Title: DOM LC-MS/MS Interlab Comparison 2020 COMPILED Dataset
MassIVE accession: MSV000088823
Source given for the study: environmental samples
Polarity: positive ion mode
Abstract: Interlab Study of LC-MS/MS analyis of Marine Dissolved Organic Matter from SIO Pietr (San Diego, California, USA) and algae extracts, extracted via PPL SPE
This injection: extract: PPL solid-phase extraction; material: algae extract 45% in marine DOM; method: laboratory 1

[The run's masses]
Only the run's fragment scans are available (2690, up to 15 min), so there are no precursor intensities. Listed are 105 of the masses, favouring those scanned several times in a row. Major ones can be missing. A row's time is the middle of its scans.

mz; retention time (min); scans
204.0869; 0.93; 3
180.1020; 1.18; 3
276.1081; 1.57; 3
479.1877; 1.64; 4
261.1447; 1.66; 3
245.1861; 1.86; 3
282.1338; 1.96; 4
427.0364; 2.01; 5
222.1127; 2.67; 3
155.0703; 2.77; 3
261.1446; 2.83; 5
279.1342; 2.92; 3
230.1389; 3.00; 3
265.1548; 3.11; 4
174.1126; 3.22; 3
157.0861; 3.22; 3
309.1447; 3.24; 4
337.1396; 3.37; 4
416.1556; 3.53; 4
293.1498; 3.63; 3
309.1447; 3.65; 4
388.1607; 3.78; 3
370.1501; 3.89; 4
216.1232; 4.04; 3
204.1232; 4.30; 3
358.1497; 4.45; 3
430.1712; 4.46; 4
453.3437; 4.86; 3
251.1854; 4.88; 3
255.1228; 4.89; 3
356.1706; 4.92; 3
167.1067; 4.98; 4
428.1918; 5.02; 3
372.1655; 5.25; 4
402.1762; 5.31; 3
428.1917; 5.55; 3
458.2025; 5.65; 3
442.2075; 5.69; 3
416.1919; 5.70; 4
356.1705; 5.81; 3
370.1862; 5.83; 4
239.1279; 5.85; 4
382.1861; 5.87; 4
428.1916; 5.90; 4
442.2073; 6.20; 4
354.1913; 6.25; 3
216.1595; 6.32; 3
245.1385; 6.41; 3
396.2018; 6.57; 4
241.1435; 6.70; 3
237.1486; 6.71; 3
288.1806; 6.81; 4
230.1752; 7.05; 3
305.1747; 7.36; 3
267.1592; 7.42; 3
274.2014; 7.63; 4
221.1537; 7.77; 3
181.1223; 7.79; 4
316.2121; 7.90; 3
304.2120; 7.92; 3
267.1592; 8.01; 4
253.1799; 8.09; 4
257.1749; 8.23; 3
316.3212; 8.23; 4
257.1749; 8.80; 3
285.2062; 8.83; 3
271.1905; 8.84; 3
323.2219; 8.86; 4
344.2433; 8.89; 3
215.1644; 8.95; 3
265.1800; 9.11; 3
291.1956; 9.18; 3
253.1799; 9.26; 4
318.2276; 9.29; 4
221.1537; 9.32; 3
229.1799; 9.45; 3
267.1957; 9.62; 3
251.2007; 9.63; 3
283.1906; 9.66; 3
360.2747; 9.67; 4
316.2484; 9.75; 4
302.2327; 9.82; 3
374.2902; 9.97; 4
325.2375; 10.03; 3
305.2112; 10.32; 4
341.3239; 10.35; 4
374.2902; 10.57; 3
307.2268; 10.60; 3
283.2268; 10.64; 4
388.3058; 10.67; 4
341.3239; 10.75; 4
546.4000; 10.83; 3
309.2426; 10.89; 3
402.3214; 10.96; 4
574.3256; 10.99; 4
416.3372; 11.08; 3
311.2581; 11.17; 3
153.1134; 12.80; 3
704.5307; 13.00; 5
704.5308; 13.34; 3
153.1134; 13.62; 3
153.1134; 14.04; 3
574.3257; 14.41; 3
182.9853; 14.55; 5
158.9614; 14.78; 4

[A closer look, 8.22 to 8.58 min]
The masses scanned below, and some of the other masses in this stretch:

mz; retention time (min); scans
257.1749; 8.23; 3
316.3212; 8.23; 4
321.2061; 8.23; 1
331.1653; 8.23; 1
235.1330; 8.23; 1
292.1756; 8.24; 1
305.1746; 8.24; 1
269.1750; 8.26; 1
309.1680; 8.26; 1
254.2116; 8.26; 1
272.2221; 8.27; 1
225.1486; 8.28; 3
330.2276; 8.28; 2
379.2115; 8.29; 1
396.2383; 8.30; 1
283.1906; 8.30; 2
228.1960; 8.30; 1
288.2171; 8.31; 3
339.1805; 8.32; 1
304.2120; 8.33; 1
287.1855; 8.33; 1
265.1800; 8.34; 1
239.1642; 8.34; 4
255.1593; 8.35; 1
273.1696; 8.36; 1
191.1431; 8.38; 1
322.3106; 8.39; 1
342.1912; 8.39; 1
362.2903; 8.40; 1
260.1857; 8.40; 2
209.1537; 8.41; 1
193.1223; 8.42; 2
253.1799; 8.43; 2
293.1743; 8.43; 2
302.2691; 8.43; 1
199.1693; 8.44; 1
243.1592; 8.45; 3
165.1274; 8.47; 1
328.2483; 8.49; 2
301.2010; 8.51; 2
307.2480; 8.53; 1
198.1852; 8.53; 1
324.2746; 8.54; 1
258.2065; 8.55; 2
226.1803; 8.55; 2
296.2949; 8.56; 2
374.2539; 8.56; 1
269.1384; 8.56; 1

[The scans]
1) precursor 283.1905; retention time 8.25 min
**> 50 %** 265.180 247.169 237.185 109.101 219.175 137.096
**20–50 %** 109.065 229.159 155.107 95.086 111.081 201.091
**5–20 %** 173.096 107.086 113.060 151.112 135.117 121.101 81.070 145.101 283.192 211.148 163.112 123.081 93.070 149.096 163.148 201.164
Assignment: Composition C16H27O4+; not identified further. (p = 1.00).
Peak assignments: m/z 283.192 C16H27O4+ precursor | m/z 265.180 C16H25O3+ (loss of H2O) | m/z 247.169 C16H23O2+ (loss of 2 H2O) | m/z 237.185 C15H25O2+ (loss of CH2O2) | m/z 229.159 C16H21O+ (loss of 3 H2O) | m/z 219.175 C15H23O+ (loss of CH2O2 + H2O) | m/z 211.148 C16H19+ | m/z 201.164 C15H21+ | m/z 163.148 C12H19+ | m/z 163.112 C11H15O+ | m/z 155.107 C9H15O2+ | m/z 151.112 C10H15O+ | m/z 149.096 C10H13O+ | m/z 145.101 C11H13+ | m/z 137.096 C9H13O+ | m/z 135.117 C10H15+ | m/z 123.081 C8H11O+ | m/z 113.060 C6H9O2+ | m/z 111.081 C7H11O+ | m/z 109.101 C8H13+ | m/z 109.065 C7H9O+ | m/z 107.086 C8H11+ | m/z 95.086 C7H11+ | m/z 93.070 C7H9+ | m/z 81.070 C6H9+

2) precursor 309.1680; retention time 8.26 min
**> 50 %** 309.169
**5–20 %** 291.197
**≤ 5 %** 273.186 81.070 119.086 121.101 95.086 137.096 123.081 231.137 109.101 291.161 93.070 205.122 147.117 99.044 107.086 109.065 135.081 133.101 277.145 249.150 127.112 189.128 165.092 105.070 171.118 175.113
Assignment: Tentative composition C15H26NaO5+. This ion alone may not settle the call. (p = 0.63).
Peak assignments: m/z 309.169 C15H26NaO5+ precursor | m/z 231.137 C15H19O2+ | m/z 205.122 C13H17O2+ | m/z 189.128 C13H17O+ | m/z 175.113 C12H15O+ | m/z 171.118 C13H15+ | m/z 165.092 C10H13O2+ | m/z 147.117 C11H15+ | m/z 137.096 C9H13O+ | m/z 135.081 C9H11O+ | m/z 133.101 C10H13+ | m/z 127.112 C8H15O+ | m/z 123.081 C8H11O+ | m/z 119.086 C9H11+ | m/z 109.101 C8H13+ | m/z 109.065 C7H9O+ | m/z 107.086 C8H11+ | m/z 105.070 C8H9+ | m/z 99.044 C5H7O2+ | m/z 95.086 C7H11+ | m/z 93.070 C7H9+ | m/z 81.070 C6H9+

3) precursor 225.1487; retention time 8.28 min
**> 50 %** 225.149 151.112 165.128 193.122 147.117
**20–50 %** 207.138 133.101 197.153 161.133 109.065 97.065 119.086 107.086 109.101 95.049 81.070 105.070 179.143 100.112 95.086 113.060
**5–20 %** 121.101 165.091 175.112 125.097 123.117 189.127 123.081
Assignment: Composition C13H21O3+; not identified further. (p = 1.00).
Peak assignments: m/z 225.149 C13H21O3+ precursor | m/z 207.138 C13H19O2+ (loss of H2O) | m/z 197.153 C12H21O2+ (loss of CO) | m/z 193.122 C12H17O2+ (loss of CH4O) | m/z 189.127 C13H17O+ (loss of 2 H2O) | m/z 179.143 C12H19O+ (loss of CH2O2) | m/z 175.112 C12H15O+ | m/z 165.128 C11H17O+ (loss of C2H4O2) | m/z 165.091 C10H13O2+ (loss of C3H8O) | m/z 161.133 C12H17+ (loss of CH2O2 + H2O) | m/z 151.112 C10H15O+ (loss of C3H6O2) | m/z 147.117 C11H15+ (loss of C2H6O3) | m/z 133.101 C10H13+ (loss of C3H8O3) | m/z 125.097 C8H13O+ | m/z 123.117 C9H15+ | m/z 123.081 C8H11O+ | m/z 119.086 C9H11+ | m/z 113.060 C6H9O2+ | m/z 109.101 C8H13+ | m/z 109.065 C7H9O+ | m/z 107.086 C8H11+ | m/z 105.070 C8H9+ | m/z 97.065 C6H9O+ | m/z 95.086 C7H11+ | m/z 95.049 C6H7O+ | m/z 81.070 C6H9+
Possible structures for C13H20O3 [M+H]+ (probability): Methyl jasmonate, CCC=CCC1C(=O)CCC1CC(=O)OC 19% | something else 81%

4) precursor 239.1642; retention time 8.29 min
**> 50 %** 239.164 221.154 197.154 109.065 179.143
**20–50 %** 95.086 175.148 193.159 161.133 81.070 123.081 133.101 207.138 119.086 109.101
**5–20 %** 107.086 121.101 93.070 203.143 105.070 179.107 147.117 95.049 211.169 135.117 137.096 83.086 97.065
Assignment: Composition C14H23O3+; not identified further. (p = 0.99).
Peak assignments: m/z 239.164 C14H23O3+ precursor | m/z 221.154 C14H21O2+ (loss of H2O) | m/z 211.169 C13H23O2+ (loss of CO) | m/z 207.138 C13H19O2+ (loss of CH4O) | m/z 203.143 C14H19O+ (loss of 2 H2O) | m/z 197.154 C12H21O2+ (loss of C2H2O) | m/z 193.159 C13H21O+ (loss of CH2O2) | m/z 179.143 C12H19O+ (loss of C2H4O2) | m/z 179.107 C11H15O2+ (loss of C3H8O) | m/z 175.148 C13H19+ (loss of CH2O2 + H2O) | m/z 161.133 C12H17+ (loss of C2H6O3) | m/z 147.117 C11H15+ (loss of C3H8O3) | m/z 137.096 C9H13O+ | m/z 135.117 C10H15+ | m/z 133.101 C10H13+ | m/z 123.081 C8H11O+ | m/z 119.086 C9H11+ | m/z 109.101 C8H13+ | m/z 109.065 C7H9O+ | m/z 107.086 C8H11+ | m/z 105.070 C8H9+ | m/z 97.065 C6H9O+ | m/z 95.086 C7H11+ | m/z 95.049 C6H7O+ | m/z 93.070 C7H9+ | m/z 83.086 C6H11+ | m/z 81.070 C6H9+

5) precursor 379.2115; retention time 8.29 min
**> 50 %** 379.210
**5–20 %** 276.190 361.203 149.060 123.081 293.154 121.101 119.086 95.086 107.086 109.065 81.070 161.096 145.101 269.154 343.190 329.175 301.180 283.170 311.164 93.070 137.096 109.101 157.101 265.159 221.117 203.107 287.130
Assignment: Composition C21H31O6+; not identified further. (p = 0.98).
Peak assignments: m/z 379.210 C21H31O6+ precursor | m/z 343.190 C21H27O4+ (loss of 2 H2O) | m/z 329.175 C20H25O4+ | m/z 311.164 C20H23O3+ | m/z 301.180 C19H25O3+ (loss of C2H6O3) | m/z 293.154 C20H21O2+ | m/z 283.170 C19H23O2+ | m/z 269.154 C18H21O2+ | m/z 265.159 C19H21O+ | m/z 221.117 C13H17O3+ | m/z 203.107 C13H15O2+ | m/z 161.096 C11H13O+ | m/z 157.101 C12H13+ | m/z 149.060 C9H9O2+ | m/z 145.101 C11H13+ | m/z 137.096 C9H13O+ | m/z 123.081 C8H11O+ | m/z 119.086 C9H11+ | m/z 109.101 C8H13+ | m/z 109.065 C7H9O+ | m/z 107.086 C8H11+ | m/z 95.086 C7H11+ | m/z 93.070 C7H9+ | m/z 81.070 C6H9+

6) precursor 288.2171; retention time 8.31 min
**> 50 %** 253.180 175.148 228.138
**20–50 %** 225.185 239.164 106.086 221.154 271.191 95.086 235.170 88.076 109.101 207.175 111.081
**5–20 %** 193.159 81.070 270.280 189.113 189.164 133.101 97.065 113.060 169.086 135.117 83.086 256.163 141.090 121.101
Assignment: Composition C15H30NO4+; not identified further. (p = 1.00).
Peak assignments: m/z 271.191 C15H27O4+ (loss of NH3) | m/z 253.180 C15H25O3+ (loss of H2O + NH3) | m/z 239.164 C14H23O3+ | m/z 235.170 C15H23O2+ (loss of 2 H2O + NH3) | m/z 225.185 C14H25O2+ (loss of CH5NO2) | m/z 221.154 C14H21O2+ | m/z 207.175 C14H23O+ | m/z 193.159 C13H21O+ | m/z 189.164 C14H21+ | m/z 189.113 C9H17O4+ (loss of C6H13N) | m/z 175.148 C13H19+ | m/z 141.090 C8H13O2+ | m/z 135.117 C10H15+ | m/z 133.101 C10H13+ | m/z 113.060 C6H9O2+ | m/z 111.081 C7H11O+ | m/z 109.101 C8H13+ | m/z 97.065 C6H9O+ | m/z 95.086 C7H11+ | m/z 83.086 C6H11+ | m/z 81.070 C6H9+

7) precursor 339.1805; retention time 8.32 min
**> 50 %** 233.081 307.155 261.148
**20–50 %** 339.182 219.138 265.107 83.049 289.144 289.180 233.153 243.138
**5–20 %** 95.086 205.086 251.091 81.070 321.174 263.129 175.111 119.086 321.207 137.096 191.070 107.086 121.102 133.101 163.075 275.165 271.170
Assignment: Ion C18H27O6+, likely [M+H]+ of C18H26O6; structure open. (p = 0.94).
Peak assignments: m/z 339.182 C18H27O6+ precursor | m/z 307.155 C17H23O5+ (loss of CH4O) | m/z 289.144 C17H21O4+ | m/z 275.165 C17H23O3+ (loss of CH2O2 + H2O) | m/z 265.107 C14H17O5+ (loss of C4H10O) | m/z 263.129 C15H19O4+ (loss of C3H8O2) | m/z 261.148 C16H21O3+ (loss of C2H6O3) | m/z 251.091 C13H15O5+ (loss of C5H12O) | m/z 243.138 C16H19O2+ | m/z 233.153 C15H21O2+ | m/z 219.138 C14H19O2+ | m/z 205.086 C12H13O3+ | m/z 191.070 C11H11O3+ | m/z 175.111 C12H15O+ | m/z 163.075 C10H11O2+ | m/z 137.096 C9H13O+ | m/z 133.101 C10H13+ | m/z 119.086 C9H11+ | m/z 107.086 C8H11+ | m/z 95.086 C7H11+ | m/z 83.049 C5H7O+ | m/z 81.070 C6H9+

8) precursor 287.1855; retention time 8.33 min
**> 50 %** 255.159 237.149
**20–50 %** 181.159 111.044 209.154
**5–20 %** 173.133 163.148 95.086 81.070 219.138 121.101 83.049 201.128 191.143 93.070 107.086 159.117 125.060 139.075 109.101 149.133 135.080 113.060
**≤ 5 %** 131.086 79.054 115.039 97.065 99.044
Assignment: Ion C15H27O5+, likely [M+H]+ of C15H26O5; structure open. (p = 0.99).
Peak assignments: m/z 255.159 C14H23O4+ (loss of CH4O) | m/z 237.149 C14H21O3+ | m/z 219.138 C14H19O2+ | m/z 209.154 C13H21O2+ (loss of C2H6O3) | m/z 201.128 C14H17O+ | m/z 191.143 C13H19O+ | m/z 181.159 C12H21O+ | m/z 173.133 C13H17+ | m/z 163.148 C12H19+ | m/z 159.117 C12H15+ | m/z 149.133 C11H17+ | m/z 139.075 C8H11O2+ | m/z 135.080 C9H11O+ | m/z 131.086 C10H11+ | m/z 125.060 C7H9O2+ | m/z 115.039 C5H7O3+ | m/z 113.060 C6H9O2+ | m/z 111.044 C6H7O2+ | m/z 109.101 C8H13+ | m/z 107.086 C8H11+ | m/z 99.044 C5H7O2+ | m/z 97.065 C6H9O+ | m/z 95.086 C7H11+ | m/z 93.070 C7H9+ | m/z 83.049 C5H7O+ | m/z 81.070 C6H9+ | m/z 79.054 C6H7+
Possible structures for C15H26O5 [M+H]+ (probability): COC(=O)CCC(=O)CCCCCCCCCC(=O)O (in silico) 6% | 4-oxopentadecanedioic acid, O=C(O)CCCCCCCCCCC(=O)CCC(=O)O 4% | something else 90%

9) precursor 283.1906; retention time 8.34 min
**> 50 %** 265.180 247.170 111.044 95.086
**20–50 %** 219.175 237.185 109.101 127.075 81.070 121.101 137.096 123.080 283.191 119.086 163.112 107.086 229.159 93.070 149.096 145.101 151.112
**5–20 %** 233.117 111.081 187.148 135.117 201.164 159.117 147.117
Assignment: Tentative composition C16H27O4+. This scan alone may not settle the call. (p = 0.87).
Peak assignments: m/z 283.191 C16H27O4+ precursor | m/z 265.180 C16H25O3+ (loss of H2O) | m/z 247.170 C16H23O2+ (loss of 2 H2O) | m/z 237.185 C15H25O2+ (loss of CH2O2) | m/z 229.159 C16H21O+ (loss of 3 H2O) | m/z 219.175 C15H23O+ (loss of CH2O2 + H2O) | m/z 201.164 C15H21+ | m/z 187.148 C14H19+ | m/z 163.112 C11H15O+ | m/z 151.112 C10H15O+ | m/z 149.096 C10H13O+ | m/z 147.117 C11H15+ | m/z 145.101 C11H13+ | m/z 137.096 C9H13O+ | m/z 135.117 C10H15+ | m/z 127.075 C7H11O2+ | m/z 123.080 C8H11O+ | m/z 119.086 C9H11+ | m/z 111.081 C7H11O+ | m/z 111.044 C6H7O2+ | m/z 109.101 C8H13+ | m/z 107.086 C8H11+ | m/z 95.086 C7H11+ | m/z 93.070 C7H9+ | m/z 81.070 C6H9+

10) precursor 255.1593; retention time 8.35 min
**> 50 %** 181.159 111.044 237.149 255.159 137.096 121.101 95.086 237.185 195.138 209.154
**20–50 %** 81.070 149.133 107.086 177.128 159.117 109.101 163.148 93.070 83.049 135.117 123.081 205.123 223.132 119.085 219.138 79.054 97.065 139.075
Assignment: Composition C14H23O4+; not identified further. (p = 1.00).
Peak assignments: m/z 255.159 C14H23O4+ precursor | m/z 237.149 C14H21O3+ (loss of H2O) | m/z 223.132 C13H19O3+ (loss of CH4O) | m/z 219.138 C14H19O2+ (loss of 2 H2O) | m/z 209.154 C13H21O2+ (loss of CH2O2) | m/z 205.123 C13H17O2+ | m/z 195.138 C12H19O2+ (loss of C2H4O2) | m/z 181.159 C12H21O+ (loss of C2H2O3) | m/z 177.128 C12H17O+ (loss of C2H6O3) | m/z 163.148 C12H19+ (loss of C2H4O4) | m/z 159.117 C12H15+ | m/z 149.133 C11H17+ | m/z 139.075 C8H11O2+ | m/z 137.096 C9H13O+ | m/z 135.117 C10H15+ | m/z 123.081 C8H11O+ | m/z 119.085 C9H11+ | m/z 111.044 C6H7O2+ | m/z 109.101 C8H13+ | m/z 107.086 C8H11+ | m/z 97.065 C6H9O+ | m/z 95.086 C7H11+ | m/z 93.070 C7H9+ | m/z 83.049 C5H7O+ | m/z 81.070 C6H9+ | m/z 79.054 C6H7+

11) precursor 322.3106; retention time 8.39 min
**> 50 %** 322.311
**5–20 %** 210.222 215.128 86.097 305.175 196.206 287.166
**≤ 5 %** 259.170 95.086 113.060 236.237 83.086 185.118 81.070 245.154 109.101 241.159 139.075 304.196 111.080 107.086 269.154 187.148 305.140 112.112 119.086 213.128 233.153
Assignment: Tentative composition C21H40NO+. This scan alone may not settle the call. (p = 0.81).
Peak assignments: m/z 322.311 C21H40NO+ precursor | m/z 236.237 C16H30N+ (loss of C5H10O) | m/z 210.222 C14H28N+ | m/z 196.206 C13H26N+ | m/z 119.086 C9H11+ | m/z 112.112 C7H14N+ | m/z 111.080 C7H11O+ | m/z 109.101 C8H13+ | m/z 107.086 C8H11+ | m/z 95.086 C7H11+ | m/z 86.097 C5H12N+ | m/z 83.086 C6H11+ | m/z 81.070 C6H9+

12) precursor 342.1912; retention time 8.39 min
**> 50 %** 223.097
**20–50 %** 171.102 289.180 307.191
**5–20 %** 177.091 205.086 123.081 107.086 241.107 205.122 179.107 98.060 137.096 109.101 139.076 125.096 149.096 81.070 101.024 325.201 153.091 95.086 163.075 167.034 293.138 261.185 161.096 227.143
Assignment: Ion C17H28NO6+, likely [M+NH4]+ of C17H24O6; structure open. (p = 0.87).
Peak assignments: m/z 293.138 C16H21O5+ | m/z 241.107 C12H17O5+ | m/z 227.143 C16H19O+ | m/z 223.097 C12H15O4+ | m/z 205.122 C13H17O2+ | m/z 179.107 C11H15O2+ | m/z 177.091 C11H13O2+ | m/z 171.102 C9H15O3+ | m/z 167.034 C8H7O4+ | m/z 163.075 C10H11O2+ | m/z 161.096 C11H13O+ | m/z 153.091 C9H13O2+ | m/z 149.096 C10H13O+ | m/z 139.076 C8H11O2+ | m/z 137.096 C9H13O+ | m/z 125.096 C8H13O+ | m/z 123.081 C8H11O+ | m/z 109.101 C8H13+ | m/z 107.086 C8H11+ | m/z 101.024 C4H5O3+ | m/z 95.086 C7H11+ | m/z 81.070 C6H9+

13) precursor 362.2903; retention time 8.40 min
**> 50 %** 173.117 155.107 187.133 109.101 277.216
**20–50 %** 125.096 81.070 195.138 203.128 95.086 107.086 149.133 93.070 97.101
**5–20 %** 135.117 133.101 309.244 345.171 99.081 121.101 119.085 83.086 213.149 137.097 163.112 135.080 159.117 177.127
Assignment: Ion C19H40NO5+, likely [M+NH4]+ of C19H36O5; structure open. (p = 0.95). Class: Fatty Acyls.
Peak assignments: m/z 309.244 C19H33O3+ (loss of 2 H2O + NH3) | m/z 277.216 C18H29O2+ | m/z 203.128 C10H19O4+ | m/z 195.138 C12H19O2+ | m/z 187.133 C10H19O3+ | m/z 177.127 C12H17O+ | m/z 173.117 C9H17O3+ | m/z 163.112 C11H15O+ | m/z 159.117 C12H15+ | m/z 155.107 C9H15O2+ | m/z 149.133 C11H17+ | m/z 137.097 C9H13O+ | m/z 135.117 C10H15+ | m/z 135.080 C9H11O+ | m/z 133.101 C10H13+ | m/z 125.096 C8H13O+ | m/z 119.085 C9H11+ | m/z 109.101 C8H13+ | m/z 107.086 C8H11+ | m/z 99.081 C6H11O+ | m/z 97.101 C7H13+ | m/z 95.086 C7H11+ | m/z 93.070 C7H9+ | m/z 83.086 C6H11+ | m/z 81.070 C6H9+

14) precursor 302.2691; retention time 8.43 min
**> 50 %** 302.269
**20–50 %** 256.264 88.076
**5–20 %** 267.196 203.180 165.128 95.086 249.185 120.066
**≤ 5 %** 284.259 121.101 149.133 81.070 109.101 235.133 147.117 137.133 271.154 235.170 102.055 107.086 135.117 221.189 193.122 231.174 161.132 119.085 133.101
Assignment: Ion C17H36NO3+, likely [M+H]+ of C17H35NO3; structure open. (p = 0.84).
Peak assignments: m/z 302.269 C17H36NO3+ precursor | m/z 284.259 C17H34NO2+ (loss of H2O) | m/z 256.264 C16H34NO+ (loss of CH2O2) | m/z 221.189 C15H25O+ | m/z 203.180 C15H23+ | m/z 165.128 C11H17O+ | m/z 161.132 C12H17+ | m/z 149.133 C11H17+ | m/z 147.117 C11H15+ | m/z 137.133 C10H17+ | m/z 135.117 C10H15+ | m/z 133.101 C10H13+ | m/z 120.066 C4H10NO3+ | m/z 119.085 C9H11+ | m/z 109.101 C8H13+ | m/z 107.086 C8H11+ | m/z 102.055 C4H8NO2+ | m/z 95.086 C7H11+ | m/z 88.076 C4H10NO+ | m/z 81.070 C6H9+
Possible structures for C17H35NO3 [M+H]+ (probability): CCCCCCCCCCCCCNC(C(=O)O)C(C)O 18% | something else 82%

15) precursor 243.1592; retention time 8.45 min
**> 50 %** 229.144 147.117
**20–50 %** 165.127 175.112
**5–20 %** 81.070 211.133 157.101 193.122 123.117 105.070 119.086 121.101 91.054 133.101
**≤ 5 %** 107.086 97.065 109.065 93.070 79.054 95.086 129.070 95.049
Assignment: Tentatively the lipid FA 12:2;O2 methyl ester (C13H22O4, [M+H]+). (p = 0.55).
Peak assignments: m/z 229.144 C12H21O4+ (loss of CH2) | m/z 211.133 C12H19O3+ (loss of CH4O) | m/z 193.122 C12H17O2+ | m/z 175.112 C12H15O+ | m/z 165.127 C11H17O+ (loss of C2H6O3) | m/z 157.101 C12H13+ | m/z 147.117 C11H15+ | m/z 133.101 C10H13+ | m/z 123.117 C9H15+ | m/z 119.086 C9H11+ | m/z 107.086 C8H11+ | m/z 105.070 C8H9+ | m/z 91.054 C7H7+ | m/z 81.070 C6H9+

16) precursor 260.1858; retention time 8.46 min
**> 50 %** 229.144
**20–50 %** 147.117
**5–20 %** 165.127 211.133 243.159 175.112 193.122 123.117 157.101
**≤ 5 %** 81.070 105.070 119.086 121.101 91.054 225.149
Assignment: Composition C13H26NO4+; not identified further. (p = 1.00).
Peak assignments: m/z 243.159 C13H23O4+ (loss of NH3) | m/z 229.144 C12H21O4+ (loss of CH5N) | m/z 211.133 C12H19O3+ | m/z 193.122 C12H17O2+ | m/z 175.112 C12H15O+ | m/z 165.127 C11H17O+ | m/z 157.101 C12H13+ | m/z 147.117 C11H15+ | m/z 123.117 C9H15+ | m/z 105.070 C8H9+ | m/z 81.070 C6H9+

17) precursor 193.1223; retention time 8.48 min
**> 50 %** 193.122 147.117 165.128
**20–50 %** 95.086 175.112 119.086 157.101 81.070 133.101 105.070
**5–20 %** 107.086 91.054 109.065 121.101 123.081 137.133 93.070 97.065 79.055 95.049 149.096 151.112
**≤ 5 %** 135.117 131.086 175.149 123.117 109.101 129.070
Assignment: Composition C12H17O2+; not identified further. (p = 1.00).
Peak assignments: m/z 193.122 C12H17O2+ precursor | m/z 175.112 C12H15O+ (loss of H2O) | m/z 165.128 C11H17O+ (loss of CO) | m/z 157.101 C12H13+ (loss of 2 H2O) | m/z 151.112 C10H15O+ (loss of C2H2O) | m/z 149.096 C10H13O+ (loss of C2H4O) | m/z 147.117 C11H15+ (loss of CH2O2) | m/z 137.133 C10H17+ (loss of C2O2) | m/z 135.117 C10H15+ (loss of C2H2O2) | m/z 133.101 C10H13+ (loss of C2H4O2) | m/z 131.086 C10H11+ (loss of C2H6O2) | m/z 129.070 C10H9+ | m/z 123.117 C9H15+ (loss of C3H2O2) | m/z 123.081 C8H11O+ (loss of C4H6O) | m/z 119.086 C9H11+ (loss of C3H6O2) | m/z 109.101 C8H13+ (loss of C4H4O2) | m/z 109.065 C7H9O+ (loss of C5H8O) | m/z 107.086 C8H11+ (loss of C4H6O2) | m/z 105.070 C8H9+ (loss of C4H8O2) | m/z 97.065 C6H9O+ (loss of C6H8O) | m/z 95.086 C7H11+ (loss of C5H6O2) | m/z 95.049 C6H7O+ (loss of C6H10O) | m/z 93.070 C7H9+ | m/z 91.054 C7H7+ | m/z 81.070 C6H9+ | m/z 79.055 C6H7+

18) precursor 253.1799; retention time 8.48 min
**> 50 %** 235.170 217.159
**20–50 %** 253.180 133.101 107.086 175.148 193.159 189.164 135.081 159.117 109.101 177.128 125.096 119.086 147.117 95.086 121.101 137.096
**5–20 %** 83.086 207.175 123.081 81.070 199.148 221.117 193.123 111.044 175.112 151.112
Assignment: Composition C15H25O3+; not identified further. (p = 1.00).
Peak assignments: m/z 253.180 C15H25O3+ precursor | m/z 235.170 C15H23O2+ (loss of H2O) | m/z 217.159 C15H21O+ (loss of 2 H2O) | m/z 207.175 C14H23O+ (loss of CH2O2) | m/z 199.148 C15H19+ (loss of 3 H2O) | m/z 193.159 C13H21O+ (loss of C2H4O2) | m/z 193.123 C12H17O2+ (loss of C3H8O) | m/z 189.164 C14H21+ (loss of CH2O2 + H2O) | m/z 177.128 C12H17O+ (loss of C3H8O2) | m/z 175.148 C13H19+ (loss of C2H6O3) | m/z 175.112 C12H15O+ | m/z 159.117 C12H15+ | m/z 151.112 C10H15O+ | m/z 147.117 C11H15+ | m/z 137.096 C9H13O+ | m/z 135.081 C9H11O+ | m/z 133.101 C10H13+ | m/z 125.096 C8H13O+ | m/z 123.081 C8H11O+ | m/z 119.086 C9H11+ | m/z 111.044 C6H7O2+ | m/z 109.101 C8H13+ | m/z 107.086 C8H11+ | m/z 95.086 C7H11+ | m/z 83.086 C6H11+ | m/z 81.070 C6H9+

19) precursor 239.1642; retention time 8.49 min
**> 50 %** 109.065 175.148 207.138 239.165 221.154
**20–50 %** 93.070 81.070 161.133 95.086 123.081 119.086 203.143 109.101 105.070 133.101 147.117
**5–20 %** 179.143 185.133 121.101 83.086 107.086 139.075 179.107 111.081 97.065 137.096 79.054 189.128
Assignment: Composition C14H23O3+; not identified further. (p = 1.00).
Peak assignments: m/z 239.165 C14H23O3+ precursor | m/z 221.154 C14H21O2+ (loss of H2O) | m/z 207.138 C13H19O2+ (loss of CH4O) | m/z 203.143 C14H19O+ (loss of 2 H2O) | m/z 189.128 C13H17O+ | m/z 185.133 C14H17+ (loss of 3 H2O) | m/z 179.143 C12H19O+ (loss of C2H4O2) | m/z 179.107 C11H15O2+ (loss of C3H8O) | m/z 175.148 C13H19+ (loss of CH2O2 + H2O) | m/z 161.133 C12H17+ (loss of C2H6O3) | m/z 147.117 C11H15+ (loss of C3H8O3) | m/z 139.075 C8H11O2+ | m/z 137.096 C9H13O+ | m/z 133.101 C10H13+ | m/z 123.081 C8H11O+ | m/z 119.086 C9H11+ | m/z 111.081 C7H11O+ | m/z 109.101 C8H13+ | m/z 109.065 C7H9O+ | m/z 107.086 C8H11+ | m/z 105.070 C8H9+ | m/z 97.065 C6H9O+ | m/z 95.086 C7H11+ | m/z 93.070 C7H9+ | m/z 83.086 C6H11+ | m/z 81.070 C6H9+ | m/z 79.054 C6H7+

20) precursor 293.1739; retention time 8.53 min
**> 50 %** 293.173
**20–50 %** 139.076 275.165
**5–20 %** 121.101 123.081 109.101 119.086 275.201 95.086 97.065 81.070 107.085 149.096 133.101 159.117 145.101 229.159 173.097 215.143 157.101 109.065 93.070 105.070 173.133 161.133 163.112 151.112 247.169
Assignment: Tentative composition C17H25O4+. (p = 0.73).
Peak assignments: m/z 293.173 C17H25O4+ precursor | m/z 275.165 C17H23O3+ (loss of H2O) | m/z 247.169 C16H23O2+ (loss of CH2O2) | m/z 229.159 C16H21O+ (loss of CH2O2 + H2O) | m/z 215.143 C15H19O+ (loss of C2H6O3) | m/z 173.133 C13H17+ | m/z 173.097 C12H13O+ | m/z 163.112 C11H15O+ | m/z 161.133 C12H17+ | m/z 159.117 C12H15+ | m/z 157.101 C12H13+ | m/z 151.112 C10H15O+ | m/z 149.096 C10H13O+ | m/z 145.101 C11H13+ | m/z 139.076 C8H11O2+ | m/z 133.101 C10H13+ | m/z 123.081 C8H11O+ | m/z 119.086 C9H11+ | m/z 109.101 C8H13+ | m/z 109.065 C7H9O+ | m/z 107.085 C8H11+ | m/z 105.070 C8H9+ | m/z 97.065 C6H9O+ | m/z 95.086 C7H11+ | m/z 93.070 C7H9+ | m/z 81.070 C6H9+

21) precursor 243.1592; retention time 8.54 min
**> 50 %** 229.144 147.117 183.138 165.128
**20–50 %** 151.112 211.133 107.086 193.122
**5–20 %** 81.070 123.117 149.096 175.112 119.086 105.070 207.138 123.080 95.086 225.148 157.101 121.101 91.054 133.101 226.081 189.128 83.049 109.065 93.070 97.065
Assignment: Composition C13H23O4+; not identified further. (p = 1.00).
Peak assignments: m/z 229.144 C12H21O4+ (loss of CH2) | m/z 225.148 C13H21O3+ (loss of H2O) | m/z 211.133 C12H19O3+ (loss of CH4O) | m/z 207.138 C13H19O2+ (loss of 2 H2O) | m/z 193.122 C12H17O2+ | m/z 189.128 C13H17O+ (loss of 3 H2O) | m/z 183.138 C11H19O2+ (loss of C2H4O2) | m/z 175.112 C12H15O+ | m/z 165.128 C11H17O+ (loss of C2H6O3) | m/z 157.101 C12H13+ | m/z 151.112 C10H15O+ (loss of C3H8O3) | m/z 149.096 C10H13O+ | m/z 147.117 C11H15+ | m/z 133.101 C10H13+ | m/z 123.117 C9H15+ | m/z 123.080 C8H11O+ | m/z 119.086 C9H11+ | m/z 109.065 C7H9O+ | m/z 107.086 C8H11+ | m/z 105.070 C8H9+ | m/z 97.065 C6H9O+ | m/z 95.086 C7H11+ | m/z 93.070 C7H9+ | m/z 91.054 C7H7+ | m/z 83.049 C5H7O+ | m/z 81.070 C6H9+

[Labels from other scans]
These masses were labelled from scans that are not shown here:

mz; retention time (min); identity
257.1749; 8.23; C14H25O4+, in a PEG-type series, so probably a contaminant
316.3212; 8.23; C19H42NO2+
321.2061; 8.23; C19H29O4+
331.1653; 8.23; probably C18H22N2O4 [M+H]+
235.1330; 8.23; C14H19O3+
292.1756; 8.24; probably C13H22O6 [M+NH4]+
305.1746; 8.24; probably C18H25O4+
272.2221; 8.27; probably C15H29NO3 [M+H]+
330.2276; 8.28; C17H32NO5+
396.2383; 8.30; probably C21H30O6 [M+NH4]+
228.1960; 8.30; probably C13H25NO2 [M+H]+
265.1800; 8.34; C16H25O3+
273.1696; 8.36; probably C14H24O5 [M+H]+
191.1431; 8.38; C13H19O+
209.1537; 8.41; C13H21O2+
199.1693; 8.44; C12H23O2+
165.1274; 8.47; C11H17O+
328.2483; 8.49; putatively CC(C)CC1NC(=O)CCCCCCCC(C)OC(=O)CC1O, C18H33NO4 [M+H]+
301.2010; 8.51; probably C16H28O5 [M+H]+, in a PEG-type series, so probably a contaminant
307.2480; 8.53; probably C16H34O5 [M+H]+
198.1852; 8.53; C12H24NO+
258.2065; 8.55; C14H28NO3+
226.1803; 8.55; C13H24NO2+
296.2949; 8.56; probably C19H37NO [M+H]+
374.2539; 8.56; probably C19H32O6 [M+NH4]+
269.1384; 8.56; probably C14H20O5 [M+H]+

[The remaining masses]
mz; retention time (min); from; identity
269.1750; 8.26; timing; probably [M+H-H2O]+ of the molecule that gives 287.1855 (C15H26O5)
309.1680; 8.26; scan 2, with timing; probably [M+Na]+ of the molecule that gives 287.1855 (C15H26O5)
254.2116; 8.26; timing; probably [M+H-H2O]+ of the molecule that gives 272.2221 (C15H29NO3)
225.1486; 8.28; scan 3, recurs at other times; C13H21O3+ (perhaps background, or a peak's tail)
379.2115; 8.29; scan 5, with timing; probably [M+H]+ of the molecule that gives 396.2383 (C21H30O6)
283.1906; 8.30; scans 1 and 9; C16H27O4+
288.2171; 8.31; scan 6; C15H30NO4+
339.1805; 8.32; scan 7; probably C18H26O6 [M+H]+
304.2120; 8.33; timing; probably [M+NH4]+ of the molecule that gives 287.1855 (C15H26O5)
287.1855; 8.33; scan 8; probably C15H26O5 [M+H]+
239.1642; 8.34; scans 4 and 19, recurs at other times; C14H23O3+ (perhaps background, or a peak's tail)
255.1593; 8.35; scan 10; C14H23O4+
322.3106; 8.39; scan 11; tentatively C21H40NO+
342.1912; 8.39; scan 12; probably C17H24O6 [M+NH4]+
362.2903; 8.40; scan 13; probably C19H36O5 [M+NH4]+
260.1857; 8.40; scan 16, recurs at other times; C13H26NO4+ (perhaps background, or a peak's tail)
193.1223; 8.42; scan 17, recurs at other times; C12H17O2+ (perhaps background, or a peak's tail)
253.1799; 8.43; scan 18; C15H25O3+
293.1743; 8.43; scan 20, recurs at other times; tentatively C17H25O4+ (perhaps background, or a peak's tail)
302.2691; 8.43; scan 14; probably C17H35NO3 [M+H]+
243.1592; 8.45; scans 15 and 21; tentatively FA 12:2;O2 methyl ester, C13H22O4 [M+H]+
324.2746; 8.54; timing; probably [M+NH4]+ of the molecule that gives 307.2480 (C16H34O5)

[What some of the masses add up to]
- At 8.27 min, 2 masses probably come from one molecule, C15H29NO3: 272.2221 [M+H]+ and 254.2116 [M+H-H2O]+.
- At 8.30 min, 2 masses probably come from one molecule, C21H30O6: 396.2383 [M+NH4]+ and 379.2115 [M+H]+.
- At 8.33 min, 4 masses probably come from one molecule, C15H26O5: 287.1855 [M+H]+, 309.1680 [M+Na]+, 304.2120 [M+NH4]+ and 269.1750 [M+H-H2O]+.
- At 8.53 min, 2 masses probably come from one molecule, C16H34O5: 307.2480 [M+H]+ and 324.2746 [M+NH4]+.